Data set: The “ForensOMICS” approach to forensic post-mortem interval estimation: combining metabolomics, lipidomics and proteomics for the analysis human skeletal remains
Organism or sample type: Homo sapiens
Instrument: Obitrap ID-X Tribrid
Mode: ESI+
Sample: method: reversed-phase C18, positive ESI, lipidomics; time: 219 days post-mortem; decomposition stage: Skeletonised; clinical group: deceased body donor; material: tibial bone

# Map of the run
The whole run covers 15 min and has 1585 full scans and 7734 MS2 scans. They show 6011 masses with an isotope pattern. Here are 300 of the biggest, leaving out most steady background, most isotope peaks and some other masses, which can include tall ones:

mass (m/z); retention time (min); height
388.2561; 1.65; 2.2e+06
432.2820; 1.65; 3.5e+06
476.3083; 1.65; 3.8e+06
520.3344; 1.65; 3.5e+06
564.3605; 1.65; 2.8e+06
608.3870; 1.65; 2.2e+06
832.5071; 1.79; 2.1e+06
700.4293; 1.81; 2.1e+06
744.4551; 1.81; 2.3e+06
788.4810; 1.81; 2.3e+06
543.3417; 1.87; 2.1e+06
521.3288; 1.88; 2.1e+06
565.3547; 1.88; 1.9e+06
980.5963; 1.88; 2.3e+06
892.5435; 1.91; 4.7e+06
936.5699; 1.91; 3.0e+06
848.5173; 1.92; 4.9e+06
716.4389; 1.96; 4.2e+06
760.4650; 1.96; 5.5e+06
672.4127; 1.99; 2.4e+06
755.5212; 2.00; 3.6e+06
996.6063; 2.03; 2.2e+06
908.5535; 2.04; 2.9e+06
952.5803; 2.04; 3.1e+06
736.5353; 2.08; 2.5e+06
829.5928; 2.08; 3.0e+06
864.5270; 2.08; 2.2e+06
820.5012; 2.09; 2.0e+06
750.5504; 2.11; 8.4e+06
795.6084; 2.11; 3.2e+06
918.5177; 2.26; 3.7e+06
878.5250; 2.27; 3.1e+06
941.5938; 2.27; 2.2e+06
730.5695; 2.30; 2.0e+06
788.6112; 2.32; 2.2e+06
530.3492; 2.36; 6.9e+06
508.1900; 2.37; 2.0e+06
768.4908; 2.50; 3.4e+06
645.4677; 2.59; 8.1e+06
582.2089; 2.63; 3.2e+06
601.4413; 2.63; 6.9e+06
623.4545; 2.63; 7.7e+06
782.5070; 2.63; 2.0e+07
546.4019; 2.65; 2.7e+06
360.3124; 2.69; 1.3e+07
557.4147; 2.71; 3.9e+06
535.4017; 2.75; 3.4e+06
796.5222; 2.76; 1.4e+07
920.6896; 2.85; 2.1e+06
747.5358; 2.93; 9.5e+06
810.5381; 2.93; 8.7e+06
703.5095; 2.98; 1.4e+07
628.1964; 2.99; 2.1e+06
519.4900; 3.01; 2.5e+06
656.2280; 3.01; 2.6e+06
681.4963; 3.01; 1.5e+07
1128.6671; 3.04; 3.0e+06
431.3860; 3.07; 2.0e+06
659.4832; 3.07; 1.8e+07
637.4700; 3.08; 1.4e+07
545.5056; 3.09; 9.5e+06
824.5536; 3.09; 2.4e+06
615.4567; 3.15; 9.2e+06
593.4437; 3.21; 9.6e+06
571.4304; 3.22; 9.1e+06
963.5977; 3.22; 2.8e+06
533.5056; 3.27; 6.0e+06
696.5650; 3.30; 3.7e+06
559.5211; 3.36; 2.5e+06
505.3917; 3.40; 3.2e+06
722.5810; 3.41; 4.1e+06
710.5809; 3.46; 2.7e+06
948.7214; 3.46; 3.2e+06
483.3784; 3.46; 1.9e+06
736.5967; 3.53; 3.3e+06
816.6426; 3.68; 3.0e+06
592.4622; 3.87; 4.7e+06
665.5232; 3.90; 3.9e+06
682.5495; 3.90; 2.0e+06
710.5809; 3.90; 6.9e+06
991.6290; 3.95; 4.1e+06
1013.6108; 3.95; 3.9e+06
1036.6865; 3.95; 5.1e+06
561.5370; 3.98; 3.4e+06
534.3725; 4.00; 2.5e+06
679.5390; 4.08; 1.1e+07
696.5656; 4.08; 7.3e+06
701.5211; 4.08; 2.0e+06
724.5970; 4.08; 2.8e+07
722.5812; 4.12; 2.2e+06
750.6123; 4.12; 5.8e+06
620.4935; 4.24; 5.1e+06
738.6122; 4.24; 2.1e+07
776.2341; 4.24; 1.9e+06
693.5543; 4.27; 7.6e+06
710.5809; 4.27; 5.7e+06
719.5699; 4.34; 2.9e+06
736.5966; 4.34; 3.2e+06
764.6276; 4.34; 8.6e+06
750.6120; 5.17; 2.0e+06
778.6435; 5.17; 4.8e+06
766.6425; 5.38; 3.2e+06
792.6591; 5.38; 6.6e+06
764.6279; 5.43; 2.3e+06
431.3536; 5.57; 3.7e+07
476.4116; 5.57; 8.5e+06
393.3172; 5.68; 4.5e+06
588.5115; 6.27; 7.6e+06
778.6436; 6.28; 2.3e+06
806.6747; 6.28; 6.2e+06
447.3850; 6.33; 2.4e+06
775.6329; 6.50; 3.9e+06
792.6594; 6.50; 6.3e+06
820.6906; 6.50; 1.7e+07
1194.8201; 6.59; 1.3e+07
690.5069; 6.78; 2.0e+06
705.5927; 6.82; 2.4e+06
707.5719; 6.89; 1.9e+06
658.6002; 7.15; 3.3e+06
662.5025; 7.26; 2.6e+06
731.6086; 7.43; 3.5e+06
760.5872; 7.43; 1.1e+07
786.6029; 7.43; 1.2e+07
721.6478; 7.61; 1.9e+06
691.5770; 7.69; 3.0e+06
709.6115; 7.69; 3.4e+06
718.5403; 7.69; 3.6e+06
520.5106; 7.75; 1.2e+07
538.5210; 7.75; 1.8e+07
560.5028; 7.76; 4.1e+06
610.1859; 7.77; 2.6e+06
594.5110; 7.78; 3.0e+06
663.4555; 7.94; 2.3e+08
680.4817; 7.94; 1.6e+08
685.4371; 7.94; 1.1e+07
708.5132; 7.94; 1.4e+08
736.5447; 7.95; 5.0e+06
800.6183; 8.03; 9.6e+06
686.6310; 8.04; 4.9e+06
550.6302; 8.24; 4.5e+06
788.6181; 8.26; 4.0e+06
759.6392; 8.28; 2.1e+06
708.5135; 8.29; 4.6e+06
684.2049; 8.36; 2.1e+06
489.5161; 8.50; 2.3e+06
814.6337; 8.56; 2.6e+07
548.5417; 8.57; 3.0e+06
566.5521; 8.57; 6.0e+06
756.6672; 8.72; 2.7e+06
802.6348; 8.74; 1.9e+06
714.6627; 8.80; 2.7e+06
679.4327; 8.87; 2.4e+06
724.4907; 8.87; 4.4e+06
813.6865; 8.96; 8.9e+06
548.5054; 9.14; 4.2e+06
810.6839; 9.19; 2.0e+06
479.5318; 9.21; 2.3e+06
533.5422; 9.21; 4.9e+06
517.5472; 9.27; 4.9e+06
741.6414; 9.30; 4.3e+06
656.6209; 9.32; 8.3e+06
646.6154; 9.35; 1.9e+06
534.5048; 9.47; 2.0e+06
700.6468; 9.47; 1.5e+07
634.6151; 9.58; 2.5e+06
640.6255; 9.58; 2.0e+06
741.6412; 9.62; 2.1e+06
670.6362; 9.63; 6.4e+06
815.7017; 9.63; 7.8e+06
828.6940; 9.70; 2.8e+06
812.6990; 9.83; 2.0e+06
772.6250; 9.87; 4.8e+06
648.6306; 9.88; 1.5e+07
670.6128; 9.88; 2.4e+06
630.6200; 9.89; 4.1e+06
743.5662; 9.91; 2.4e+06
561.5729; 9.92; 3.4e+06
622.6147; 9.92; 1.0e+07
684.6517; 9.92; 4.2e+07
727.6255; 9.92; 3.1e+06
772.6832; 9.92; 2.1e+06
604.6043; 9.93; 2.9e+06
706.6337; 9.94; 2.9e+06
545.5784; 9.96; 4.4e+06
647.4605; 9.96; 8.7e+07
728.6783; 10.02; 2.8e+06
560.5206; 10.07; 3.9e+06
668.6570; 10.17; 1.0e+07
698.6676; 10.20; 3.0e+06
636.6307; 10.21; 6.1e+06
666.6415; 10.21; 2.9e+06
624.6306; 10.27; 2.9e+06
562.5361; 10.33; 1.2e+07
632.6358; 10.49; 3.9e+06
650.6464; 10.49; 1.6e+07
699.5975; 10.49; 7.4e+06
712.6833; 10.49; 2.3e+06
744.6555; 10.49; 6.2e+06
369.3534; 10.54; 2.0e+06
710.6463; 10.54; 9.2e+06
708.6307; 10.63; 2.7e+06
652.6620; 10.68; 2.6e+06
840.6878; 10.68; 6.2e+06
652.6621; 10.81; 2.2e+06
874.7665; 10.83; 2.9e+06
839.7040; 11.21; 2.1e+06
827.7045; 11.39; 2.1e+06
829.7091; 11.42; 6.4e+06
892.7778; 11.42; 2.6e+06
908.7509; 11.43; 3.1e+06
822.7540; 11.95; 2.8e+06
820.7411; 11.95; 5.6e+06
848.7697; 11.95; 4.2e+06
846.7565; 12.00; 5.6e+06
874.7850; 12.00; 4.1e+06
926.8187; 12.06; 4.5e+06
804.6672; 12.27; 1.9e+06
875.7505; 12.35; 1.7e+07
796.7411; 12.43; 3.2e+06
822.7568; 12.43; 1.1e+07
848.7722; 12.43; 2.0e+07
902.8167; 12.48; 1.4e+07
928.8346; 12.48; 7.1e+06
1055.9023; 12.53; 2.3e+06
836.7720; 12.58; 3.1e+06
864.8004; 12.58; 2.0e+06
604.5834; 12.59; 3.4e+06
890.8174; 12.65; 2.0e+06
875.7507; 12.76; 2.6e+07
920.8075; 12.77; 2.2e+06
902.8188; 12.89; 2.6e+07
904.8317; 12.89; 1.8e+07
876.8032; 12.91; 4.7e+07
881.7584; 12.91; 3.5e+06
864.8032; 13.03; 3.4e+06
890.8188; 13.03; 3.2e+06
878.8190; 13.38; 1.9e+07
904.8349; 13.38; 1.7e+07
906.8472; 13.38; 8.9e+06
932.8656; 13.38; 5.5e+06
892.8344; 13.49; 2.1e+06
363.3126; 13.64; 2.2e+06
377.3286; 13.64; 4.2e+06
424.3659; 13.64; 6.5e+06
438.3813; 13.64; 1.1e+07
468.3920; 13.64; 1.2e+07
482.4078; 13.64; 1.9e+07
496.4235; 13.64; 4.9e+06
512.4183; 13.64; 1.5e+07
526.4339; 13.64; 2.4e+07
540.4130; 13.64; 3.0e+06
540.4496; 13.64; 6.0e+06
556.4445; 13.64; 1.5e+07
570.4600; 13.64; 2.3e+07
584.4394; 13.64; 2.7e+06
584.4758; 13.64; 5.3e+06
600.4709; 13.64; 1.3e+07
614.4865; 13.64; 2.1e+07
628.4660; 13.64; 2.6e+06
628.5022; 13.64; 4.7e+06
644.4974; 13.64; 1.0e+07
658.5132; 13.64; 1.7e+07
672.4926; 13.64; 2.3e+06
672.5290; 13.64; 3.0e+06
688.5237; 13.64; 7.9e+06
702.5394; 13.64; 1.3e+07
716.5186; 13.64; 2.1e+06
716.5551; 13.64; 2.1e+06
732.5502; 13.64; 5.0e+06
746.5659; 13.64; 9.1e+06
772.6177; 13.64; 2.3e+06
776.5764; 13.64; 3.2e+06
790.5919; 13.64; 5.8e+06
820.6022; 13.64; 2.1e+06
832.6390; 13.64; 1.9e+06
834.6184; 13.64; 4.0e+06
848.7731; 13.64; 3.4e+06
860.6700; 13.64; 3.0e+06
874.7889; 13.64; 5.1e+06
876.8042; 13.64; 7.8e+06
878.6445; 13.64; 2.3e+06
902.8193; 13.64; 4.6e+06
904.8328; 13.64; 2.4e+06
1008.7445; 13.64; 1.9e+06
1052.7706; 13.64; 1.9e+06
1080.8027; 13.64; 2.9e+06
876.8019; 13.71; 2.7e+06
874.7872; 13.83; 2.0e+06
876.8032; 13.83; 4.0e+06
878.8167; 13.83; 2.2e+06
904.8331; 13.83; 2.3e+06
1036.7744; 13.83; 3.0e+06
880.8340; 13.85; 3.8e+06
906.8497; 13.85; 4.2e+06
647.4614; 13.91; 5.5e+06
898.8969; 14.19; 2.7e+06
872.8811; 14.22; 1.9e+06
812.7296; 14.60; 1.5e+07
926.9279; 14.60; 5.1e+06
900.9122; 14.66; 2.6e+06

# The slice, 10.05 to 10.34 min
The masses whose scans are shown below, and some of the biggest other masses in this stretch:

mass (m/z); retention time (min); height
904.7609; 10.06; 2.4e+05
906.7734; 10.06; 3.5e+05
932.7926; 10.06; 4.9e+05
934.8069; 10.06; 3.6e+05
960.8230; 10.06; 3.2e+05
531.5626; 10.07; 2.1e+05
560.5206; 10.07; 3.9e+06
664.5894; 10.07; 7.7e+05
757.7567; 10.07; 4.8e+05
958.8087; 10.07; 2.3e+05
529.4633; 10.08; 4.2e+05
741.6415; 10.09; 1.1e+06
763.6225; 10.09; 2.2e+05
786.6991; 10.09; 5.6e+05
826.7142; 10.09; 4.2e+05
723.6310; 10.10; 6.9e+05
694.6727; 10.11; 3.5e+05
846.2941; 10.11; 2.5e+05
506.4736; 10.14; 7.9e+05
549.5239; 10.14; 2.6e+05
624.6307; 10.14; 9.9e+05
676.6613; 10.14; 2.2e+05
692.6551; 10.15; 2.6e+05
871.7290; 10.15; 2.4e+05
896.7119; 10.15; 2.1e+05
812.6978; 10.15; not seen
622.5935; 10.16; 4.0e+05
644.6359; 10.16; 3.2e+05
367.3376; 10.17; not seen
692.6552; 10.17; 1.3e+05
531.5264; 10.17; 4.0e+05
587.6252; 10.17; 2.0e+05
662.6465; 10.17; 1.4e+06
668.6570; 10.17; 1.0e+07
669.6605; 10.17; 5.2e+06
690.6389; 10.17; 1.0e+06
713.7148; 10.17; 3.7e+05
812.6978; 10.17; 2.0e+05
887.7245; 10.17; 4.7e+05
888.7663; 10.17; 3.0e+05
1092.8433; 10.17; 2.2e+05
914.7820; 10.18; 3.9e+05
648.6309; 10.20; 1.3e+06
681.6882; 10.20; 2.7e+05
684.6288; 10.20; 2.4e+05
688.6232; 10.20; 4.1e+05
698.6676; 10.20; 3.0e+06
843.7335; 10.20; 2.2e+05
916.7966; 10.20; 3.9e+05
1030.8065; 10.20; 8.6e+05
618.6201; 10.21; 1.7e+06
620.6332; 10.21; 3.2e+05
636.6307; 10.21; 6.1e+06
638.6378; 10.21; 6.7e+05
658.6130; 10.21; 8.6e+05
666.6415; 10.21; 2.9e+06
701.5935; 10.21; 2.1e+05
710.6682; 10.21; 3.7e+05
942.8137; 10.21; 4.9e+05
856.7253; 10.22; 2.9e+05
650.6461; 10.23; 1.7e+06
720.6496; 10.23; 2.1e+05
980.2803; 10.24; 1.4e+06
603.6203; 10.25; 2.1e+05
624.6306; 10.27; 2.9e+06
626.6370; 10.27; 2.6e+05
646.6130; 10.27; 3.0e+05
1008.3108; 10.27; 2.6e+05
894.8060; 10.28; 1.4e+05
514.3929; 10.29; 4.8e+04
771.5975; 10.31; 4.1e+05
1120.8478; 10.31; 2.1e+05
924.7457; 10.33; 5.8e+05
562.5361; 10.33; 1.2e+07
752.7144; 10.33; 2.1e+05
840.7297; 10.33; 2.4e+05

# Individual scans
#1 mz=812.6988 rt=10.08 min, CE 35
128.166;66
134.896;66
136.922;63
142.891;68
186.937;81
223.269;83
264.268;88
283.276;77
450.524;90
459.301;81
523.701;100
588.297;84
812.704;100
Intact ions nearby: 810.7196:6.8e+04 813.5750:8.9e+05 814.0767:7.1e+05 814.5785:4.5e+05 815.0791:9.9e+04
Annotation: Lipid: HexCer 18:1;O2/24:0 (C48H93NO8, [M+H]+).
Fragment ions: 264.268: C18H34N+; 812.704: C48H94NO8+ precursor

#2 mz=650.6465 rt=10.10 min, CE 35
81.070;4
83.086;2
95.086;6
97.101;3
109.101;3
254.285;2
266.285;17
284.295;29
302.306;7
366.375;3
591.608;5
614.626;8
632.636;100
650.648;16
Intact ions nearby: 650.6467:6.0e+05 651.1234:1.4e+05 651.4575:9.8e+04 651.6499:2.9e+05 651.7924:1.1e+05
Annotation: The ion is C42H84NO3+. Class: Sphingolipids.
Fragment ions: 95.086: C7H11+; 266.285: C18H36N+; 284.295: C18H38NO+; 302.306: C18H40NO2+; 591.608: C40H79O2+; 614.626: C42H80NO+; 632.636: C42H82NO2+; 650.648: C42H84NO3+ precursor

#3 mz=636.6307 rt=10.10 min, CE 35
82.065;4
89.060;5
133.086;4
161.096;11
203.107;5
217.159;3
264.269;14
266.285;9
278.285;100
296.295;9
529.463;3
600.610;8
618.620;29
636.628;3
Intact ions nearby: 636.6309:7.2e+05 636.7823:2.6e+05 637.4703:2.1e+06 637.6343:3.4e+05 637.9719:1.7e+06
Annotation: C41H82NO3+; most likely C41H81NO3 as [M+H]+. No structure assigned. Class: Sphingolipids.
Fragment ions: 161.096: C11H13O+; 264.269: C18H34N+; 266.285: C18H36N+; 278.285: C19H36N+; 296.295: C19H38NO+; 600.610: C41H78NO+; 618.620: C41H80NO2+; 636.628: C41H82NO3+ precursor

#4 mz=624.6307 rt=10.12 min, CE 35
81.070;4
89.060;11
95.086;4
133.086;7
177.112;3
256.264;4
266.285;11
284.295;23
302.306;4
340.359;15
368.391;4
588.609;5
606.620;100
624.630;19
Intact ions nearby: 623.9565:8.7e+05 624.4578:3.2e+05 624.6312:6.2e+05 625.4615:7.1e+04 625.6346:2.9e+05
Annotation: C40H81NO3, seen as [M+H]+: Cer 40:0;O2. Class: ceramide.
Fragment ions: 95.086: C7H11+; 256.264: C16H34NO+; 266.285: C18H36N+; 284.295: C18H38NO+; 302.306: C18H40NO2+; 340.359: C22H46NO+; 588.609: C40H78NO+; 606.620: C40H80NO2+; 624.630: C40H82NO3+ precursor

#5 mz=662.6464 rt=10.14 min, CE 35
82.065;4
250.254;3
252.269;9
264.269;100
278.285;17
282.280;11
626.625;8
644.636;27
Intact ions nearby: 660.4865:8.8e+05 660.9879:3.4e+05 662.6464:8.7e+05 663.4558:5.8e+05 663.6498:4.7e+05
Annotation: Lipid: Cer 18:1;O2/25:1 (C43H83NO3, [M+H]+).
Fragment ions: 252.269: C17H34N+; 264.269: C18H34N+; 278.285: C19H36N+; 282.280: C18H36NO+; 626.625: C43H80NO+; 644.636: C43H82NO2+

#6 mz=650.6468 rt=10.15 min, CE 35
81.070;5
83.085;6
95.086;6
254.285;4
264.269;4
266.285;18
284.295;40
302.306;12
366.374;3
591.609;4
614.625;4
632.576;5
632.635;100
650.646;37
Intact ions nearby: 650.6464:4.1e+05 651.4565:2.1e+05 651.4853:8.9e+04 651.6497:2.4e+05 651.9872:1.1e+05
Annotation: The ion is C42H84NO3+. Class: Sphingolipids.
Fragment ions: 81.070: C6H9+; 83.085: C6H11+; 95.086: C7H11+; 264.269: C18H34N+; 266.285: C18H36N+; 284.295: C18H38NO+; 302.306: C18H40NO2+; 591.609: C40H79O2+; 632.635: C42H82NO2+; 650.646: C42H84NO3+ precursor

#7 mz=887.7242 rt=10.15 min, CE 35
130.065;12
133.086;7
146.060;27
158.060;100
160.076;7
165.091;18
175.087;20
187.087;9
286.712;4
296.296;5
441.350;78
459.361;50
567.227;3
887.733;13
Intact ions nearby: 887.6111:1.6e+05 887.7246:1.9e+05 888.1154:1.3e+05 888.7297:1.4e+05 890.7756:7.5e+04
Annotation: Small ions: 165.091 C10H13O2+, 130.065 C9H8N+. The spectrum may be mixed.

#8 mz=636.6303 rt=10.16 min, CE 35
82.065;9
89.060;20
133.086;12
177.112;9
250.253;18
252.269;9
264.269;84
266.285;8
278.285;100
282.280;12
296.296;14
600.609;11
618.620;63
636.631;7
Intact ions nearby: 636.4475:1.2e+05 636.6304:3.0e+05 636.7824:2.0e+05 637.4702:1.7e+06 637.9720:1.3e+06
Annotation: C41H82NO3+; most likely C41H81NO3 as [M+H]+. No structure assigned. Class: Sphingolipids.
Fragment ions: 82.065: C5H8N+; 250.253: C17H32N+; 252.269: C17H34N+; 264.269: C18H34N+; 266.285: C18H36N+; 278.285: C19H36N+; 282.280: C18H36NO+; 296.296: C19H38NO+; 600.609: C41H78NO+; 618.620: C41H80NO2+; 636.631: C41H82NO3+ precursor

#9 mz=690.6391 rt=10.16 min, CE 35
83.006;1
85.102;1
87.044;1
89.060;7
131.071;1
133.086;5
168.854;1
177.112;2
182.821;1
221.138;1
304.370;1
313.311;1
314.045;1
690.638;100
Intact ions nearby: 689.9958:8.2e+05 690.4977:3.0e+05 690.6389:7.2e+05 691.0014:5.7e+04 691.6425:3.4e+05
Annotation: Probably Cer 42:0;O3, C42H85NO4, as [M+Na]+. Another ion of the same compound would help confirm this. The spectrum may be mixed.
Fragment ions: 85.102: C6H13+; 87.044: C4H7O2+; 131.071: C6H11O3+; 313.311: C20H41O2+; 690.638: C42H85NNaO4+ precursor

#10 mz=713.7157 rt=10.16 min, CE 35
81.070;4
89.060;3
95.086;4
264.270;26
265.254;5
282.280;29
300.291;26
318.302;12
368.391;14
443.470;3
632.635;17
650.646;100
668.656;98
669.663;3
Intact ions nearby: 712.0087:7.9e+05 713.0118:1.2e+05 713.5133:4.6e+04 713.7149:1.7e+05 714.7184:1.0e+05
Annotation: Formula candidates: C44H93N2O4+, score 0.46. Neutral losses: C2H7N to 668.656.

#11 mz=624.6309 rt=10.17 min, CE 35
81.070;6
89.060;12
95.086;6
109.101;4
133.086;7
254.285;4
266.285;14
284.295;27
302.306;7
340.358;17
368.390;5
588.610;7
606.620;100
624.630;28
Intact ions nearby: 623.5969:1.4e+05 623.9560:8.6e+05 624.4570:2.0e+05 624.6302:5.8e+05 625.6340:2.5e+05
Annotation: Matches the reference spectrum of Cer 40:0;O2: C40H81NO3, ion [M+H]+. (ceramide).
Fragment ions: 95.086: C7H11+; 109.101: C8H13+; 254.285: C17H36N+; 266.285: C18H36N+; 284.295: C18H38NO+; 302.306: C18H40NO2+; 340.358: C22H46NO+; 368.390: C24H50NO+; 588.610: C40H78NO+; 606.620: C40H80NO2+; 624.630: C40H82NO3+ precursor

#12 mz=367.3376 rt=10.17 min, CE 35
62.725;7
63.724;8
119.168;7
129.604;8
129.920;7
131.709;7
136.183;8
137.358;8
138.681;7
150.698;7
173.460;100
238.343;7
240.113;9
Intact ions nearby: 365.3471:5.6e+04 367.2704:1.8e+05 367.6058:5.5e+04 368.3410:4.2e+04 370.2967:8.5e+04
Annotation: Ion formula probably C27H43+. A better scan would help confirm this. Some main peaks are unassigned, so the spectrum may be mixed.

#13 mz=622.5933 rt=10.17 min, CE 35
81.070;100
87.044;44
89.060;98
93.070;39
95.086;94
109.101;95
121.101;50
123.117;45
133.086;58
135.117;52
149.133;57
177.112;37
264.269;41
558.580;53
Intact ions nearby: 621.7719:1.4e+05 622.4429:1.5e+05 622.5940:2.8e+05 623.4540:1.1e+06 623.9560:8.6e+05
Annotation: Small ions: 149.133 C11H17+, 135.117 C10H15+, 123.117 C9H15+, 121.101 C9H13+, 109.101 C8H13+, 95.086 C7H11+, 93.070 C7H9+, 89.060 C4H9O2+, 87.044 C4H7O2+, 81.070 C6H9+. The spectrum may be mixed.

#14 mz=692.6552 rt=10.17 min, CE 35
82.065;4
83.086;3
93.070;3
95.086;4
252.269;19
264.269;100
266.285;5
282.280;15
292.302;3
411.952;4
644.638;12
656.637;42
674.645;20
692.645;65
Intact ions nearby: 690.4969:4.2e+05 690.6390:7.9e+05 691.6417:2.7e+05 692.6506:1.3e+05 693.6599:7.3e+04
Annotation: C44H86NO4+; most likely C44H85NO4 as [M+H]+. No structure assigned.
Fragment ions: 82.065: C5H8N+; 95.086: C7H11+; 252.269: C17H34N+; 264.269: C18H34N+; 266.285: C18H36N+; 282.280: C18H36NO+; 656.637: C44H82NO2+; 674.645: C44H84NO3+

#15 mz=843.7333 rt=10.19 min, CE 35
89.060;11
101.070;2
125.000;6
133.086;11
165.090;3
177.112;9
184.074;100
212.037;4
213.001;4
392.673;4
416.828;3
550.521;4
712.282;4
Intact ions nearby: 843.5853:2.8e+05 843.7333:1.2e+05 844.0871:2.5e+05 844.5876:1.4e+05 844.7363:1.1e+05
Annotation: [M+H]+ of SM 44:1;O2, C49H99N2O6P.
Fragment ions: 125.000: C2H6O4P+; 184.074: C5H15NO4P+

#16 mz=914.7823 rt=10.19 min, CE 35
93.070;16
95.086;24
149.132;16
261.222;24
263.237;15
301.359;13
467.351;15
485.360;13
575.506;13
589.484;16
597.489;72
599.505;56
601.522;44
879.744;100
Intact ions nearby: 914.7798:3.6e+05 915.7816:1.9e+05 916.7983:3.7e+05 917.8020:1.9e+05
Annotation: C57H104NO7+; most likely C57H100O7 as [M+NH4]+. No structure assigned. Class: Glycerolipids.
Fragment ions: 93.070: C7H9+; 95.086: C7H11+; 149.132: C11H17+; 261.222: C18H29O+; 263.237: C18H31O+; 467.351: C31H47O3+; 575.506: C37H67O4+; 589.484: C37H65O5+; 597.489: C39H65O4+; 599.505: C39H67O4+; 601.522: C39H69O4+; 879.744: C57H99O6+

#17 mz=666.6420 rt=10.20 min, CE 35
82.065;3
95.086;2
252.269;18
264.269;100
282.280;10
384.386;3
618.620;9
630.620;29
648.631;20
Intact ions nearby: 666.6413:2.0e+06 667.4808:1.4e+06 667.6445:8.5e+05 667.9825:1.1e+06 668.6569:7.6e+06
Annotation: Tentative: Cer 42:1;O3 (C42H83NO4, [M+H]+). Compound class: ceramide.
Fragment ions: 252.269: C17H34N+; 264.269: C18H34N+; 282.280: C18H36NO+; 618.620: C41H80NO2+; 630.620: C42H80NO2+; 648.631: C42H82NO3+

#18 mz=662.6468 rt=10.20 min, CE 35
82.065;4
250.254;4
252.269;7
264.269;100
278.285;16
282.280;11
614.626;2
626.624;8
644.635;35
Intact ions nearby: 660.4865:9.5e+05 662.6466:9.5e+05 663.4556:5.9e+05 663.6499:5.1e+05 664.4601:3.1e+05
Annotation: Lipid: Cer 18:1;O2/25:1 (C43H83NO3, [M+H]+).
Fragment ions: 82.065: C5H8N+; 250.254: C17H32N+; 252.269: C17H34N+; 264.269: C18H34N+; 278.285: C19H36N+; 282.280: C18H36NO+; 626.624: C43H80NO+; 644.635: C43H82NO2+

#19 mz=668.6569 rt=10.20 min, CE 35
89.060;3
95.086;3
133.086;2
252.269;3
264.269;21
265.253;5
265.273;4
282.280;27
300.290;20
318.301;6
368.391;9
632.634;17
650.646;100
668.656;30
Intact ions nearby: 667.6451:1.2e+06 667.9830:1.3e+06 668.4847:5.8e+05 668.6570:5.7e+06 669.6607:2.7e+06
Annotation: Comes out with scan 9, and the two masses fit one molecule, C42H85NO4, as [M+Na]+ there and [M+H]+ here. So this ion is probably C42H86NO4+.
Fragment ions: 264.269: C18H34N+; 265.253: C18H33O+; 282.280: C18H36NO+; 300.290: C18H38NO2+; 318.301: C18H40NO3+; 632.634: C42H82NO2+; 650.646: C42H84NO3+; 668.656: C42H86NO4+ precursor

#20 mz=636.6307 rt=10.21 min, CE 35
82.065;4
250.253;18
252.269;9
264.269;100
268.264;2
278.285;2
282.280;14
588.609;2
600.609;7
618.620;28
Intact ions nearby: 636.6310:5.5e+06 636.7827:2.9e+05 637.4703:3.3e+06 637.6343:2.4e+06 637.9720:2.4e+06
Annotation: Lipid: Cer 18:1;O2/23:0 (C41H81NO3, [M+H]+).
Fragment ions: 250.253: C17H32N+; 252.269: C17H34N+; 264.269: C18H34N+; 282.280: C18H36NO+; 600.609: C41H78NO+; 618.620: C41H80NO2+

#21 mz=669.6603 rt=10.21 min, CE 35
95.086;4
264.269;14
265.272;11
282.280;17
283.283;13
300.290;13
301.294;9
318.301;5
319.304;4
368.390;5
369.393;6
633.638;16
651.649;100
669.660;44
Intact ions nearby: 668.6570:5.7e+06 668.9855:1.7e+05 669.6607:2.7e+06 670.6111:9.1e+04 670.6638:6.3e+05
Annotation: Ion formula probably C42H86NO4+. The selected precursor is its M+1 isotope peak.

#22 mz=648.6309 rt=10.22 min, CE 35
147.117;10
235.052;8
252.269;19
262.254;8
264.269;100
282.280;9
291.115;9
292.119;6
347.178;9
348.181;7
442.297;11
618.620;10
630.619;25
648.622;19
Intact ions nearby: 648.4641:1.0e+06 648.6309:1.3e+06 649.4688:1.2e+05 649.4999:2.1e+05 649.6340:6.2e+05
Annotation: Elutes with scan 17, and together they fit one molecule, C42H83NO4, as [M+H]+ there and [M+H-H2O]+ here. Going by this scan only: The fragments point to ceramide: Cer 18:1;O2/24:1, C42H81NO3, [M+H]+.
Fragment ions: 147.117: C11H15+; 252.269: C17H34N+; 262.254: C18H32N+; 264.269: C18H34N+; 282.280: C18H36NO+; 618.620: C41H80NO2+; 630.619: C42H80NO2+; 648.622: C42H82NO3+ precursor

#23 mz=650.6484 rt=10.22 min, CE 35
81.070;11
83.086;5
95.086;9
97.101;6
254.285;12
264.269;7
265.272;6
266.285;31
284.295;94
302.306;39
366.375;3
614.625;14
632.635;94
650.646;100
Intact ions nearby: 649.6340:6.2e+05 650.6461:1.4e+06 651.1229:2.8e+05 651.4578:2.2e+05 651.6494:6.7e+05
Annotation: The ion is C42H84NO3+. Class: Sphingolipids.
Fragment ions: 81.070: C6H9+; 83.086: C6H11+; 95.086: C7H11+; 97.101: C7H13+; 254.285: C17H36N+; 264.269: C18H34N+; 266.285: C18H36N+; 284.295: C18H38NO+; 302.306: C18H40NO2+; 614.625: C42H80NO+; 632.635: C42H82NO2+; 650.646: C42H84NO3+ precursor

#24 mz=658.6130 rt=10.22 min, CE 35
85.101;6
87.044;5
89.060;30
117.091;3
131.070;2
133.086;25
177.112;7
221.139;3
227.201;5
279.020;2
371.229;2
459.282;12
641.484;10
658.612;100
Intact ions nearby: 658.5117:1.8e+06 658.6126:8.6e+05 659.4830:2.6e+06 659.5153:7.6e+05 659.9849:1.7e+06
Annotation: Comes out with scan 20, and the two masses fit one molecule, C41H81NO3, as [M+H]+ there and [M+Na]+ here. [M+Na]+ of Cer 41:1;O2, C41H81NO3. Another ion of the same compound would help confirm this.
Fragment ions: 85.101: C6H13+; 87.044: C4H7O2+; 117.091: C6H13O2+; 131.070: C6H11O3+; 227.201: C14H27O2+; 658.612: C41H81NNaO3+ precursor

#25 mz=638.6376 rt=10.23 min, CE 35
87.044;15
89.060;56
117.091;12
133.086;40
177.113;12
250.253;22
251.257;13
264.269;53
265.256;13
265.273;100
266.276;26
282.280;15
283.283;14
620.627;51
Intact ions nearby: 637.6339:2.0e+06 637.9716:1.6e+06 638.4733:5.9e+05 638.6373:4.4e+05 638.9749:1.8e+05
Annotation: The ion is C41H82NO3+. The selected precursor is its M+2 isotope peak. The spectrum may be mixed.

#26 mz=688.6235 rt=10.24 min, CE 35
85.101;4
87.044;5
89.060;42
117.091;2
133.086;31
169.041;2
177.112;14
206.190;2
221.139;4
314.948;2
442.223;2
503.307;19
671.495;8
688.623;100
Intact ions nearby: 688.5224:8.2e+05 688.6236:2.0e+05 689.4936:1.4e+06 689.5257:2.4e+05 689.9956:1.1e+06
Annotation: Comes out with scan 17, and together they fit one molecule, C42H83NO4, as [M+H]+ there and [M+Na]+ here. Tentatively the lipid Cer 42:1;O3 (C42H83NO4, [M+Na]+). Another ion of the same compound would help confirm this. The spectrum may be mixed.
Fragment ions: 85.101: C6H13+; 87.044: C4H7O2+; 117.091: C6H13O2+; 206.190: C14H24N+; 688.623: C42H83NNaO4+ precursor

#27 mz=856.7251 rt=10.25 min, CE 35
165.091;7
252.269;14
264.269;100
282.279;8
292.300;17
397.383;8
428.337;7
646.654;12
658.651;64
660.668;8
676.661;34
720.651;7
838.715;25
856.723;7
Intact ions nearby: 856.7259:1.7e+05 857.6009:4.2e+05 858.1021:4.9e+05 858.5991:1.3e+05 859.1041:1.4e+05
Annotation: C50H98NO9+; most likely C50H97NO9 as [M+H]+. No structure assigned. Class: Sphingolipids.
Fragment ions: 165.091: C10H13O2+; 252.269: C17H34N+; 264.269: C18H34N+; 282.279: C18H36NO+; 292.300: C20H38N+; 397.383: C29H49+; 428.337: C24H46NO5+; 658.651: C44H84NO2+; 660.668: C44H86NO2+; 676.661: C44H86NO3+; 720.651: C45H86NO5+; 838.715: C50H96NO8+; 856.723: C50H98NO9+ precursor

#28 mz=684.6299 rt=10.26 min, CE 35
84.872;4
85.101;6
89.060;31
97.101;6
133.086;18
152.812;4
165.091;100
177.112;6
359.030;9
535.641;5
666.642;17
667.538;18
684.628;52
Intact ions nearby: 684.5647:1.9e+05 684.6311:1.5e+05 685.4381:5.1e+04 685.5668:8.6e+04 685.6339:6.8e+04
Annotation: [M+Na]+ of Cer 43:2;O2, C43H83NO3. Another ion of the same compound would help confirm this.
Fragment ions: 85.101: C6H13+; 97.101: C7H13+; 165.091: C10H13O2+; 684.628: C43H83NNaO3+ precursor

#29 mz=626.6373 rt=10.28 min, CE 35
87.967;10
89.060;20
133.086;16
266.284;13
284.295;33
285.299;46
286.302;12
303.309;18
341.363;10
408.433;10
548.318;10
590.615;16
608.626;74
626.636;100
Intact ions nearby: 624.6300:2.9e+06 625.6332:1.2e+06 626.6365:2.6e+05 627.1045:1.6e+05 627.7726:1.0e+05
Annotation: Ion formula probably C40H82NO3+. The selected precursor is its M+2 isotope peak.

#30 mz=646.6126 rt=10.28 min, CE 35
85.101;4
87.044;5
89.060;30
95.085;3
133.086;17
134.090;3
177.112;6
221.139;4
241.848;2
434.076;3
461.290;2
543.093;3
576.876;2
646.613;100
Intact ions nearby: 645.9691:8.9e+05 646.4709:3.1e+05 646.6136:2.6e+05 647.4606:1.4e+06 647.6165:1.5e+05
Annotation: [M+Na]+ of Cer 40:0;O2, C40H81NO3. Another ion of the same compound would help confirm this.
Fragment ions: 85.101: C6H13+; 87.044: C4H7O2+; 95.085: C7H11+; 646.613: C40H81NNaO3+ precursor

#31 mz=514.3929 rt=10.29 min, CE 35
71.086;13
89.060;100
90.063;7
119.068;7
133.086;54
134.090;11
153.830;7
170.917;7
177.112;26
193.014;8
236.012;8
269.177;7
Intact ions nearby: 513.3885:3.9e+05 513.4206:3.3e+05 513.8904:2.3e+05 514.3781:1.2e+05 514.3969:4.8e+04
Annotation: Small ions: 89.060 C4H9O2+, 71.086 C5H11+. The spectrum may be mixed.

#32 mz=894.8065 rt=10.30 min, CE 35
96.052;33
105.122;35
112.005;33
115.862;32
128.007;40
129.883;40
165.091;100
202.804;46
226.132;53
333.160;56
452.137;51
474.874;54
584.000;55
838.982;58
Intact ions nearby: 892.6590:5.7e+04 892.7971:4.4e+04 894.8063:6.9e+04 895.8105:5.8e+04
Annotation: Ion formula probably C55H106NO7+. The selected precursor is its M+2 isotope peak.

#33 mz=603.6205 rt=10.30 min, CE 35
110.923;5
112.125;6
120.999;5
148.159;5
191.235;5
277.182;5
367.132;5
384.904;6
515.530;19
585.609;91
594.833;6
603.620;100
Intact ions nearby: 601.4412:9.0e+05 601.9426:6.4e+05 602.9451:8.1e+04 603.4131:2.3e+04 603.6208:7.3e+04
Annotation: Formula candidates: C40H79N2O+, score 0.88. If right, neutral C40H78N2O, [M+H]+. Under C40H79N2O+: assigned ions: 585.609 C40H77N2+, 515.530 C35H67N2+. Neutral losses: H2O to 585.609.

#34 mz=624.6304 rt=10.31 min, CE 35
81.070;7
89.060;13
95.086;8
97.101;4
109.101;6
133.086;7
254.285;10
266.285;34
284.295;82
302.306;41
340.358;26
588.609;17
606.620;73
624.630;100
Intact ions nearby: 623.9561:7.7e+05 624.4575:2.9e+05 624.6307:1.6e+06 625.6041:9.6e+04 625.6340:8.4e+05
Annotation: Appears at about the same time as scan 30, and the two masses fit one molecule, C40H81NO3, as [M+Na]+ there and [M+H]+ here. Cer 40:0;O2, C40H81NO3, [M+H]+ (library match). Compound class: ceramide.
Fragment ions: 95.086: C7H11+; 97.101: C7H13+; 109.101: C8H13+; 254.285: C17H36N+; 266.285: C18H36N+; 284.295: C18H38NO+; 302.306: C18H40NO2+; 340.358: C22H46NO+; 588.609: C40H78NO+; 606.620: C40H80NO2+; 624.630: C40H82NO3+ precursor

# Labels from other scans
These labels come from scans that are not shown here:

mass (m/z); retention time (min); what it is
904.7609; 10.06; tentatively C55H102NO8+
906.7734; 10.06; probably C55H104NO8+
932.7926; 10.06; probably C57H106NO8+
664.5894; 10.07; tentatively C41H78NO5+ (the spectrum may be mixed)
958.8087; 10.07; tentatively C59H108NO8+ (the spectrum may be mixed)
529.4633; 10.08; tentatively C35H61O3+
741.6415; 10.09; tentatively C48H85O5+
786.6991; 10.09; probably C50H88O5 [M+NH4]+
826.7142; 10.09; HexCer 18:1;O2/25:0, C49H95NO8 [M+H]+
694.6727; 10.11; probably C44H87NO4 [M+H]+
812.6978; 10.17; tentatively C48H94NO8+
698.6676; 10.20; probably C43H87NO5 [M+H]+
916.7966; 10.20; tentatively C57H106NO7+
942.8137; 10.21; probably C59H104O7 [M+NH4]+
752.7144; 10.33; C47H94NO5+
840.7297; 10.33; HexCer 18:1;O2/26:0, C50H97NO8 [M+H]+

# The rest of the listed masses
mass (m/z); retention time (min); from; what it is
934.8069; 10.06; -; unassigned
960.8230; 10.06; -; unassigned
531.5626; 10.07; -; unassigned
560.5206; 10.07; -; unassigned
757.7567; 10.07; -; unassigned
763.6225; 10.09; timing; probably [M+Na]+ of the molecule that gives 741.6415 (tentatively C48H84O5)
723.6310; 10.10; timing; probably [M+H-H2O]+ of the molecule that gives 741.6415 (tentatively C48H84O5)
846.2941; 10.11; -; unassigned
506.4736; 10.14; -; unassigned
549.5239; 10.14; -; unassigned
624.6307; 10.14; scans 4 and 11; putatively Cer 40:0;O2, C40H81NO3 [M+H]+
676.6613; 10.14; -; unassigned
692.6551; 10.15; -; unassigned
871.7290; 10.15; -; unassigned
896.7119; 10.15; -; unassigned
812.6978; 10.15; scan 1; HexCer 18:1;O2/24:0, C48H93NO8 [M+H]+ (not in the survey scan, so doubtful)
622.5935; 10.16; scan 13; unassigned
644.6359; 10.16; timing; probably [M+H-H2O]+ of the molecule that gives 662.6465 (Cer 18:1;O2/25:1)
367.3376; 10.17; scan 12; tentatively C27H43+ (the spectrum may be mixed) (not in the survey scan, so doubtful)
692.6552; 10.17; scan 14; probably C44H85NO4 [M+H]+
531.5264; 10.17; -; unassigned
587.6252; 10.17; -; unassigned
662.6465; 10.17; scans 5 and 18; Cer 18:1;O2/25:1, C43H83NO3 [M+H]+
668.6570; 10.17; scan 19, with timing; probably [M+H]+ of the molecule that gives 690.6389 (likely Cer 42:0;O3)
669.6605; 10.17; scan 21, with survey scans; probably an isotope peak of 668.6570
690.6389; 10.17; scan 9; likely Cer 42:0;O3, C42H85NO4 [M+Na]+ (the spectrum may be mixed)
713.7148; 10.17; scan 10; unassigned
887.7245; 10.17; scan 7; unassigned
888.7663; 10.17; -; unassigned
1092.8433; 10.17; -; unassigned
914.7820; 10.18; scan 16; probably C57H100O7 [M+NH4]+
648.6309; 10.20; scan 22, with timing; Cer 18:1;O2/24:1, C42H81NO3 [M+H]+, though it may just be [M+H-H2O]+ of the molecule that gives 666.6415 (tentatively Cer 42:1;O3 or an isomer)
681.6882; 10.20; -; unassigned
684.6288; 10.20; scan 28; likely Cer 43:2;O2, C43H83NO3 [M+Na]+
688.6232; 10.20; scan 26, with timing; probably [M+Na]+ of the molecule that gives 666.6415 (tentatively Cer 42:1;O3 or an isomer)
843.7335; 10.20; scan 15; SM 44:1;O2, C49H99N2O6P [M+H]+
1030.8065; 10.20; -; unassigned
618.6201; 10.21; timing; probably [M+H-H2O]+ of the molecule that gives 636.6307 (Cer 18:1;O2/23:0)
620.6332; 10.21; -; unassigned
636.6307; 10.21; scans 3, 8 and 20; Cer 18:1;O2/23:0, C41H81NO3 [M+H]+
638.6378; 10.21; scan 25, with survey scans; probably an isotope peak of 636.6307
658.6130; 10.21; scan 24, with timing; probably [M+Na]+ of the molecule that gives 636.6307 (Cer 18:1;O2/23:0)
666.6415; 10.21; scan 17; tentatively Cer 42:1;O3 or an isomer, C42H83NO4 [M+H]+
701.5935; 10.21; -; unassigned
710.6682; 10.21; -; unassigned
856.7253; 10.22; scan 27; probably C50H97NO9 [M+H]+
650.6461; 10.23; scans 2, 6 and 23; C42H84NO3+
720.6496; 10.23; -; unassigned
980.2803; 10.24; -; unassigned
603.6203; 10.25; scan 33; unassigned
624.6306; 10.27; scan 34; putatively Cer 40:0;O2, C40H81NO3 [M+H]+
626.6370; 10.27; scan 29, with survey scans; probably an isotope peak of 624.6306
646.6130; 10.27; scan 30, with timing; probably [M+Na]+ of the molecule that gives 624.6306 (putatively Cer 40:0;O2)
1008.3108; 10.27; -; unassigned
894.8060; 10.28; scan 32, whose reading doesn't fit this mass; unassigned
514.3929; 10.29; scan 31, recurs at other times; unassigned (perhaps background, or a peak's tail)
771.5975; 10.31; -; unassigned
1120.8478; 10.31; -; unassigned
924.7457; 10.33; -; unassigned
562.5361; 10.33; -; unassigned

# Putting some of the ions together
- At 10.09 min, 3 masses probably come from one molecule, C48H84O5: 741.6415 [M+H]+, 763.6225 [M+Na]+ and 723.6310 [M+H-H2O]+.
- At 10.17 min, 2 masses probably come from one molecule, Cer 18:1;O2/25:1 (C43H83NO3): 662.6465 [M+H]+ and 644.6359 [M+H-H2O]+.
- At 10.17 min, 2 masses probably come from one molecule, likely Cer 42:0;O3 (C42H85NO4): 690.6389 [M+Na]+ and 668.6570 [M+H]+.
- At 10.21 min, 3 masses probably come from one molecule, Cer 18:1;O2/23:0 (C41H81NO3): 636.6307 [M+H]+, 658.6130 [M+Na]+ and 618.6201 [M+H-H2O]+.
- At 10.21 min, 2 masses probably come from one molecule, tentatively Cer 42:1;O3 or an isomer (C42H83NO4): 666.6415 [M+H]+ and 688.6232 [M+Na]+.
- At 10.27 min, 2 masses probably come from one molecule, putatively Cer 40:0;O2 (C40H81NO3): 624.6306 [M+H]+ and 646.6130 [M+Na]+.